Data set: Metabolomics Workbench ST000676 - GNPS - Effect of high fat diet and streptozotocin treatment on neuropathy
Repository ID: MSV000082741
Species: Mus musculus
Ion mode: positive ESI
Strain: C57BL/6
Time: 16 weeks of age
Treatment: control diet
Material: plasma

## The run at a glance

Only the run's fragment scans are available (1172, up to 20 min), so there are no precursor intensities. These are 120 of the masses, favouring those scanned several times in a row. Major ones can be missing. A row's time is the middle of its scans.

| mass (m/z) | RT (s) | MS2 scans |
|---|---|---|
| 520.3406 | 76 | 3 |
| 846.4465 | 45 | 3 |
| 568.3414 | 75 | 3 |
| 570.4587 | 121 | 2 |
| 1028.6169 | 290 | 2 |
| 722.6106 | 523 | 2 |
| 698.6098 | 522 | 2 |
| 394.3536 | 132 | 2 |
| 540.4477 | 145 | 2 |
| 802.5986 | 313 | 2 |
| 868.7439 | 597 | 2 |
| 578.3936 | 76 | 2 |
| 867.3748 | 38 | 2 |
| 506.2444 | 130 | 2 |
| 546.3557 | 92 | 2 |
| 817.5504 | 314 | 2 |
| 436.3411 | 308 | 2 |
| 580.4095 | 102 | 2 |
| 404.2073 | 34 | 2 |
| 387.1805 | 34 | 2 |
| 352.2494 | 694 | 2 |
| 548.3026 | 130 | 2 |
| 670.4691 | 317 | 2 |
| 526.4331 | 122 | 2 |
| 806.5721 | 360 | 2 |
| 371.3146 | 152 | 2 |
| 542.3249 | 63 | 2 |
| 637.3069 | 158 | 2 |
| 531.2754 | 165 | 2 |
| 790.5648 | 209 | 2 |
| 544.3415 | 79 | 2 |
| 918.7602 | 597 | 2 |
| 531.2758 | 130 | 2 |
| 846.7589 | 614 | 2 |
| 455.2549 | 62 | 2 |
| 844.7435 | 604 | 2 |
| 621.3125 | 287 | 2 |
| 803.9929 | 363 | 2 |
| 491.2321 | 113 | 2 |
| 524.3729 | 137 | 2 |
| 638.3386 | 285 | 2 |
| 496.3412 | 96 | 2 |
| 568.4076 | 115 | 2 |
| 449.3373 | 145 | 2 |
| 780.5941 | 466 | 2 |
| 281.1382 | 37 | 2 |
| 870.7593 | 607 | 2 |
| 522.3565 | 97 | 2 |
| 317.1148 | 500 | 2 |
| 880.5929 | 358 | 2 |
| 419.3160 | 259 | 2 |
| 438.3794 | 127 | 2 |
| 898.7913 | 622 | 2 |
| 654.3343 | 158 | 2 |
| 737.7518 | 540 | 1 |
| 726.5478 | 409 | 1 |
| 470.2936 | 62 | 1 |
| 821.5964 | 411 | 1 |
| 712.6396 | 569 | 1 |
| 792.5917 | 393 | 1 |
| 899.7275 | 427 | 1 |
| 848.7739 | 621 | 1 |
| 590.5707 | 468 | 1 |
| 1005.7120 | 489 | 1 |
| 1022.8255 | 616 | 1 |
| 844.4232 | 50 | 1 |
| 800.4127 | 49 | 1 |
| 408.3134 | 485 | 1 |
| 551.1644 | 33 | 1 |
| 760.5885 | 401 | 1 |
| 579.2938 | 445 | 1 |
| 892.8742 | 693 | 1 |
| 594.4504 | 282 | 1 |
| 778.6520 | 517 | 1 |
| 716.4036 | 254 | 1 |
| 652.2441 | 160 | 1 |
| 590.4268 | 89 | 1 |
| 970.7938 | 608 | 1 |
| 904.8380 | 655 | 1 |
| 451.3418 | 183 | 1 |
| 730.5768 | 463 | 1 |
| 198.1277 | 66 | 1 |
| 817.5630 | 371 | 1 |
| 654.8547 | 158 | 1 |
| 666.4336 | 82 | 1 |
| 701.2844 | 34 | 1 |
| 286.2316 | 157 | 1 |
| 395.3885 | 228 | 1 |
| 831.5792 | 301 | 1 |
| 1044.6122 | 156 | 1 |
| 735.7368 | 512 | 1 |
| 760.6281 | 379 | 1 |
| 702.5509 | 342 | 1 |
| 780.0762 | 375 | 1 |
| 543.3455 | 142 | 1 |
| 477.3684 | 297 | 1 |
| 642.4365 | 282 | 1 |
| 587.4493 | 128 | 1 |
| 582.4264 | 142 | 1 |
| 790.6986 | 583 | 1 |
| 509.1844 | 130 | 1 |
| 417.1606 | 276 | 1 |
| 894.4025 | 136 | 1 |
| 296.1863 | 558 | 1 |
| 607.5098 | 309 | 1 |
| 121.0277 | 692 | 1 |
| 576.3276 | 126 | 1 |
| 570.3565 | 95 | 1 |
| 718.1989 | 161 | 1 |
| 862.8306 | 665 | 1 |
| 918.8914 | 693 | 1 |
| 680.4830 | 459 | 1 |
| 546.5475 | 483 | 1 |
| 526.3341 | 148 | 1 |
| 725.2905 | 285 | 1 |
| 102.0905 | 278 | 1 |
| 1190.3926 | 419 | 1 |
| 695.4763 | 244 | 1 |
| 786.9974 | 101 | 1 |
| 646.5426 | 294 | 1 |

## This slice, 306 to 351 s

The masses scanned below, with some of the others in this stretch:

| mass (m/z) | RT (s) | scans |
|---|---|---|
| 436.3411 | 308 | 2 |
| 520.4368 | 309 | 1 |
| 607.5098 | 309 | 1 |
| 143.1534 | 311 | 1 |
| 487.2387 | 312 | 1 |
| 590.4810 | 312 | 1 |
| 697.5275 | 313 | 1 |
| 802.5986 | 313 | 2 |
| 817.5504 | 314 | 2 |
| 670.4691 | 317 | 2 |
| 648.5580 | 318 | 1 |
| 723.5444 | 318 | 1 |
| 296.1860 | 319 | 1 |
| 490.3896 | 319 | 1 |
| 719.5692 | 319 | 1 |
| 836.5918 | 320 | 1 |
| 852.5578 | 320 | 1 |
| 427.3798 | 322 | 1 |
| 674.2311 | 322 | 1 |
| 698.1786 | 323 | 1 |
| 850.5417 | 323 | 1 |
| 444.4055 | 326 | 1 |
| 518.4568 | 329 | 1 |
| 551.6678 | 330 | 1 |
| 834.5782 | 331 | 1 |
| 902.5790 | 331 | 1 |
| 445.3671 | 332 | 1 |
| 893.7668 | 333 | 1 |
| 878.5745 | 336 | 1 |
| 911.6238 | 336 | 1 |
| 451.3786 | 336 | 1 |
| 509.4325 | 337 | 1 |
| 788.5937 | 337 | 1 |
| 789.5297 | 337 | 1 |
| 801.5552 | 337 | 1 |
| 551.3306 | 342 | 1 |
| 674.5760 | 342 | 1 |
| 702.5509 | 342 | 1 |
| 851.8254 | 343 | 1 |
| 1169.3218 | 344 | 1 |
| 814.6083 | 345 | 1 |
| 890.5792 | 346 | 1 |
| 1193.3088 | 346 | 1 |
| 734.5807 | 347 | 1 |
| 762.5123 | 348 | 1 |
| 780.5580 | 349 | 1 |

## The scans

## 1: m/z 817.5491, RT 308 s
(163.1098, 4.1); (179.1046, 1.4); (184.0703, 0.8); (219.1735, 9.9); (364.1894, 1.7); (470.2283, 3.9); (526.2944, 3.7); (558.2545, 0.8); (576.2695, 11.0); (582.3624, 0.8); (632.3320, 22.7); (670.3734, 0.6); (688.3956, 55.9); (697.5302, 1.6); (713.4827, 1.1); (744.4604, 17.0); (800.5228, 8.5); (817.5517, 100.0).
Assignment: Best ion formula, uncertain: C48H73N4O7+. This scan alone may not settle the call.
Peak assignments:
- 219.1735: C15H23O+
- 576.2695: C32H38N3O7+
- 632.3320: C36H46N3O7+
- 688.3956: C40H54N3O7+
- 744.4604: C44H62N3O7+
- 800.5228: C48H70N3O7+
- 817.5517: C48H73N4O7+ precursor

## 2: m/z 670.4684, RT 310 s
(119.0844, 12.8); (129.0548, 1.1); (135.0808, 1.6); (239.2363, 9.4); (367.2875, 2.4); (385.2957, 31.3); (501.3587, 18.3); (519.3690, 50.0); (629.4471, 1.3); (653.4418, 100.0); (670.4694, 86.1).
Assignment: Best ion formula, uncertain: C40H64NO7+.
Peak assignments:
- 119.0844: C9H11+
- 239.2363: C16H31O+
- 385.2957: C22H41O5+
- 501.3587: C31H49O5+
- 519.3690: C31H51O6+
- 653.4418: C40H61O7+
- 670.4694: C40H64NO7+ precursor

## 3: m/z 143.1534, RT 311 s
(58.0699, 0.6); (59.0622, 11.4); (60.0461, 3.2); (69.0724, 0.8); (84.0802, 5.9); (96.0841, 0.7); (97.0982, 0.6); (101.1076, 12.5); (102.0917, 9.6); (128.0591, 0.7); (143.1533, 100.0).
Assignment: Ion C8H19N2+, likely [M+H]+ of C8H18N2; structure open.

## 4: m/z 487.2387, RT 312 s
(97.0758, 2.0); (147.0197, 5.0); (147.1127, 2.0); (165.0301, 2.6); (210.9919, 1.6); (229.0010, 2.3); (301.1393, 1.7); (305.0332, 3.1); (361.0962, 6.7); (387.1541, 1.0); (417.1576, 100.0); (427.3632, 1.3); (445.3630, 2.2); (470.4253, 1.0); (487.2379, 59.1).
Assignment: Ion C24H41O6P2+, likely [M+H]+ of C24H40O6P2; structure open.
Chance of each structure for C24H40O6P2 [M+H]+:
- 0.20 CC(C)(C)COP1OCC2(CO1)COP(Oc1ccc(C(C)(C)C)cc1C(C)(C)C)OC2 (in silico)
- 0.80 something else
Peak assignments:
- 147.0197: C5H8O3P+
- 361.0962: C15H23O6P2+
- 417.1576: C19H31O6P2+
- 487.2379: C24H41O6P2+ precursor

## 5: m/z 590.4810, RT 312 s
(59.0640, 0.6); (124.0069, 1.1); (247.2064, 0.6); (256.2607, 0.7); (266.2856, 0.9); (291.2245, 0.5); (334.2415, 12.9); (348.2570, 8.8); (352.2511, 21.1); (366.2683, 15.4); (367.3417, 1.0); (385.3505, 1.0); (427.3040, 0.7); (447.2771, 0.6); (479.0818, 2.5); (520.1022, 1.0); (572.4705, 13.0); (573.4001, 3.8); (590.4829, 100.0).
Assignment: Ion C33H68NO5S+, likely [M+H]+ of C33H67NO5S; structure open.
Chance of each structure for C33H67NO5S [M+H]+:
- 0.46 2-(hexadecanoylamino)-3-hydroxyheptadecane-1-sulfonic acid, CCCCCCCCCCCCCCCC(=O)NC(CS(=O)(=O)O)C(O)CCCCCCCCCCCCCC
- 0.04 CC(C)CCCCCCCCCCCCC(=O)NC(CS(=O)(=O)O)C(O)CCCCCCCCCCCC(C)C (in silico)
- 0.50 something else
Peak assignments:
- 124.0069: C2H6NO3S+
- 266.2856: C18H36N+
- 334.2415: C17H36NO3S+
- 348.2570: C18H38NO3S+
- 352.2511: C17H38NO4S+
- 366.2683: C18H40NO4S+
- 385.3505: C24H49OS+
- 572.4705: C33H66NO4S+
- 590.4829: C33H68NO5S+ precursor

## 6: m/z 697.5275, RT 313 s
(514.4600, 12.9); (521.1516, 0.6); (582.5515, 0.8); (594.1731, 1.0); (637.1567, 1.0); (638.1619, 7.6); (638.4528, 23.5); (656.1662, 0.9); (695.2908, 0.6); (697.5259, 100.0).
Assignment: Probably SM 32:1;O2, C37H75N2O6P, as [M+Na]+.
Peak assignments:
- 638.4528: C34H66NNaO6P+
- 697.5259: C37H75N2NaO6P+ precursor

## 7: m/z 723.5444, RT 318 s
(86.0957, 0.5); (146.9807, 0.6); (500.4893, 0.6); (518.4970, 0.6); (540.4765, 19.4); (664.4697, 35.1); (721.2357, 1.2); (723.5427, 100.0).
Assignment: A weak lead: SM 34:2;O2, C39H77N2O6P, [M+Na]+.
Peak assignments:
- 664.4697: C36H68NNaO6P+
- 723.5427: C39H77N2NaO6P+ precursor

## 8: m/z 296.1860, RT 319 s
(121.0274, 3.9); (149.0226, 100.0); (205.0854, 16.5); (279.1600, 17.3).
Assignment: [M+NH4]+ of C16H22O4; probably Dibutyl phthalate, CCCCOC(=O)c1ccccc1C(=O)OCCCC or a near isomer.
Chance of each structure for C16H22O4 [M+NH4]+:
- 0.45 Dibutyl phthalate, CCCCOC(=O)c1ccccc1C(=O)OCCCC
- 0.03 Diisobutyl phthalate, CC(C)COC(=O)c1ccccc1C(=O)OCC(C)C
- 0.52 something else
Peak assignments:
- 149.0226: C8H5O3+
- 279.1600: C16H23O4+

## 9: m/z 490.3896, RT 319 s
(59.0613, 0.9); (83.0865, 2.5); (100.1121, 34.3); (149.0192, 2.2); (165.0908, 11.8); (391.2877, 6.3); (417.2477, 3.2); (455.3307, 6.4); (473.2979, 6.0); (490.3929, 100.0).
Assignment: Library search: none. Tentative formulas, best first: C30H52NO4+ 0.37. Fragments with one fitting formula: 100.1121 C6H14N+, 83.0865 C6H11+.

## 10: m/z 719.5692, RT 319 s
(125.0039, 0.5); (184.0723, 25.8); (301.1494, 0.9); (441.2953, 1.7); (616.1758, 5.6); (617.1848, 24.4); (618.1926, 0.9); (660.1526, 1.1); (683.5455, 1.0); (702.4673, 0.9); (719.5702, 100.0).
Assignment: Best ion formula, uncertain: C39H80N2O7P+.

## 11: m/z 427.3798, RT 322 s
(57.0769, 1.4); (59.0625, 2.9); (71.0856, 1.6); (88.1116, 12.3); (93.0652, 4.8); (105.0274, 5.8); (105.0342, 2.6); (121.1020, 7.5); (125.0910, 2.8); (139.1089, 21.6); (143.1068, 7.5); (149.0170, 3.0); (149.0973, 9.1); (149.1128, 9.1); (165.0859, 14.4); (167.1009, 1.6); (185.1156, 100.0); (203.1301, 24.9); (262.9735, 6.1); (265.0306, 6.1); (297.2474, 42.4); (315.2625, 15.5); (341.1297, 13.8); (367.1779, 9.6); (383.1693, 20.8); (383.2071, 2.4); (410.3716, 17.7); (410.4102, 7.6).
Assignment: Ion C26H51O4+, likely [M+H]+ of C26H50O4; structure open.

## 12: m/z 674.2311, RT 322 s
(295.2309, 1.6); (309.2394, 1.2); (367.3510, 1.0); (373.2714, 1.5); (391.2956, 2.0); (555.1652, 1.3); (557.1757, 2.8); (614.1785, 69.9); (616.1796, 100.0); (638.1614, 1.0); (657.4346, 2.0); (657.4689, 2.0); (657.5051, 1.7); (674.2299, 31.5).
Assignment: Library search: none. Tentative formulas, best first: C33H40NO12S+ 0.08.

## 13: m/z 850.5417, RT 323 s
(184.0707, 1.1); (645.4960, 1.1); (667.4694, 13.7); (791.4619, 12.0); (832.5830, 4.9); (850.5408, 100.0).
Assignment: Ion C48H78NNaO8P+, likely [M+Na]+ of C48H78NO8P; structure open.
Peak assignments:
- 791.4619: C45H69NaO8P+
- 850.5408: C48H78NNaO8P+ precursor

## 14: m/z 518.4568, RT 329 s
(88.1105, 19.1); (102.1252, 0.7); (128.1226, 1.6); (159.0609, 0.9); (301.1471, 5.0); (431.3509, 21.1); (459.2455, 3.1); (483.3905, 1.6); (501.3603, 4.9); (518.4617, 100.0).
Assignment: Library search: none. Tentative formulas, best first: C33H60NO3+ 0.34. Fragments with one fitting formula: 88.1105 C5H14N+.

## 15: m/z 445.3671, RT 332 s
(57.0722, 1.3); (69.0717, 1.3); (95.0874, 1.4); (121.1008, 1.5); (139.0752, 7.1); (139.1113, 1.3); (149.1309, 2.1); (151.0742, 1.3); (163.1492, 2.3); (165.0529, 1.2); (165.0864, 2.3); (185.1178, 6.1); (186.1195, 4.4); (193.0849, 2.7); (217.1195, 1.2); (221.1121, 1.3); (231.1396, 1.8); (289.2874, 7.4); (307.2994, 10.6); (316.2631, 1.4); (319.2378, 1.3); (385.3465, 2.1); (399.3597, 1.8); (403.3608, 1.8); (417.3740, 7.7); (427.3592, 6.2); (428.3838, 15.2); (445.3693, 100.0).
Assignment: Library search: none. No confident formula. Neutral losses: CH2O2 to 399.3597. Fragments with one fitting formula: 121.1008 C9H13+.

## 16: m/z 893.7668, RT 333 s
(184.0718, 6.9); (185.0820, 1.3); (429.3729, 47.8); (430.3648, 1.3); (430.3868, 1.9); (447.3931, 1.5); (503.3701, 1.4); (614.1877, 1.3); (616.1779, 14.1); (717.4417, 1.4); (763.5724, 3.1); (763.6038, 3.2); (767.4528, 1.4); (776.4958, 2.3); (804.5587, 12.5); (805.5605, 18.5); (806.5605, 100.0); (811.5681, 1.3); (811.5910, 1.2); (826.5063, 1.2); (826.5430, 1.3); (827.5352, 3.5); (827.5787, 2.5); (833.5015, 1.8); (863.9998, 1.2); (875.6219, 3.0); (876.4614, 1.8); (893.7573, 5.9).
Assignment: Best ion formula, uncertain: C58H101O6+. This ion alone may not settle the call. Some main peaks are unassigned, so the spectrum may be mixed.

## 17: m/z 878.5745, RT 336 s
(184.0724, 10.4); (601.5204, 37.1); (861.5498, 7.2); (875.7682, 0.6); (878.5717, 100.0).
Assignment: The ion is C45H85NO13P+.
Peak assignments:
- 184.0724: C5H15NO4P+
- 601.5204: C39H69O4+
- 861.5498: C45H82O13P+
- 878.5717: C45H85NO13P+ precursor

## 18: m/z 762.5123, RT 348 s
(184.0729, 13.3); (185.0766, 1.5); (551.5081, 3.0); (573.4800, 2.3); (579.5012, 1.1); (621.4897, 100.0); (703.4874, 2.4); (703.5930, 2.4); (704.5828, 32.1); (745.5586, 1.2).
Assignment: The ion is C43H73NO8P+.
Peak assignments:
- 184.0729: C5H15NO4P+
- 621.4897: C41H65O4+

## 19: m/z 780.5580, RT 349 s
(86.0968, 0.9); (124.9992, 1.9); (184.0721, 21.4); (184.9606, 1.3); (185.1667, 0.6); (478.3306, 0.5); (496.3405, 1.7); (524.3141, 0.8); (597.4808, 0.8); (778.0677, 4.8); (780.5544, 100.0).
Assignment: Lipid: PC 36:5 (C44H78NO8P, [M+H]+).
Peak assignments:
- 86.0968: C5H12N+
- 124.9992: C2H6O4P+
- 184.0721: C5H15NO4P+
- 496.3405: C24H51NO7P+
- 780.5544: C44H79NO8P+ precursor

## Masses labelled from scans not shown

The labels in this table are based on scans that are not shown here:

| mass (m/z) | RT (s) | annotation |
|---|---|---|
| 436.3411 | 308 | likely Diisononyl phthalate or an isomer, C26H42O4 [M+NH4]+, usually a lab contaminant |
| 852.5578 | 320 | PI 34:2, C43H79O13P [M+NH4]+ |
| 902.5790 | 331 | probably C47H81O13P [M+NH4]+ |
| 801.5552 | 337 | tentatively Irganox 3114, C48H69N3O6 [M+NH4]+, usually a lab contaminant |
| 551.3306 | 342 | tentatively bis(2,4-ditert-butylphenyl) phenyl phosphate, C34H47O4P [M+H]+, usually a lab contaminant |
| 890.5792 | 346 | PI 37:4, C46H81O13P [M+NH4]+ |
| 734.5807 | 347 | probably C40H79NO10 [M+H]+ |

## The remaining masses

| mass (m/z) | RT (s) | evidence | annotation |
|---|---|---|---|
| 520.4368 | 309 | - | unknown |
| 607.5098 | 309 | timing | probably [M+NH4]+ of the molecule that gives 590.4810 (C33H67NO5S) |
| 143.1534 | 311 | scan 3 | probably C8H18N2 [M+H]+ |
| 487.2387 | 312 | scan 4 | probably C24H40O6P2 [M+H]+ |
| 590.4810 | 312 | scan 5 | probably C33H67NO5S [M+H]+ |
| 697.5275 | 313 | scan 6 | likely SM 32:1;O2, C37H75N2O6P [M+Na]+ |
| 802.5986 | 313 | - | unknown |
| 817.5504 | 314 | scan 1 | tentatively C48H73N4O7+ |
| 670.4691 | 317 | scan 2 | tentatively C40H64NO7+ |
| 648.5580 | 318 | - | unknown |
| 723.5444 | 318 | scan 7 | tentatively SM 34:2;O2, C39H77N2O6P [M+Na]+ |
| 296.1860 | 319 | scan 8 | likely Dibutyl phthalate or an isomer, C16H22O4 [M+NH4]+, usually a lab contaminant |
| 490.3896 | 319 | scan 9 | unknown |
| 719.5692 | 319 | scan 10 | tentatively C39H80N2O7P+ |
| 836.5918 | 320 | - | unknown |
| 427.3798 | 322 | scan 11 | probably C26H50O4 [M+H]+ |
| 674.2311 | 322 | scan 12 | unknown |
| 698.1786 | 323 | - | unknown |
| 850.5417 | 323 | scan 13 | probably C48H78NO8P [M+Na]+ |
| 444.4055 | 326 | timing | probably [M+NH4]+ of the molecule that gives 427.3798 (C26H50O4) |
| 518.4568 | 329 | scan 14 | unknown |
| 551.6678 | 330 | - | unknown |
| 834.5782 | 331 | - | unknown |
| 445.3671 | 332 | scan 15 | unknown |
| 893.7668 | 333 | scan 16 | tentatively C58H101O6+ (the spectrum may be mixed) |
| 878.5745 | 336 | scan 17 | C45H85NO13P+ |
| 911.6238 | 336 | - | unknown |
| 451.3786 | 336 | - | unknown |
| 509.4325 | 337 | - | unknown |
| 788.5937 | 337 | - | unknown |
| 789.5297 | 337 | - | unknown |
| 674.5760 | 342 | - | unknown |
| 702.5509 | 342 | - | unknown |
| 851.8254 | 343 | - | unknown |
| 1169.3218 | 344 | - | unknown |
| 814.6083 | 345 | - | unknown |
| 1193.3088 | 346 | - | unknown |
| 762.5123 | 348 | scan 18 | C43H73NO8P+ |
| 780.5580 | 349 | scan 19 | PC 36:5, C44H78NO8P [M+H]+ |

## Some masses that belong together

- At 312 s, 2 masses probably come from one molecule, C33H67NO5S: 590.4810 [M+H]+ and 607.5098 [M+NH4]+.
- At 322 s, 2 masses probably come from one molecule, C26H50O4: 427.3798 [M+H]+ and 444.4055 [M+NH4]+.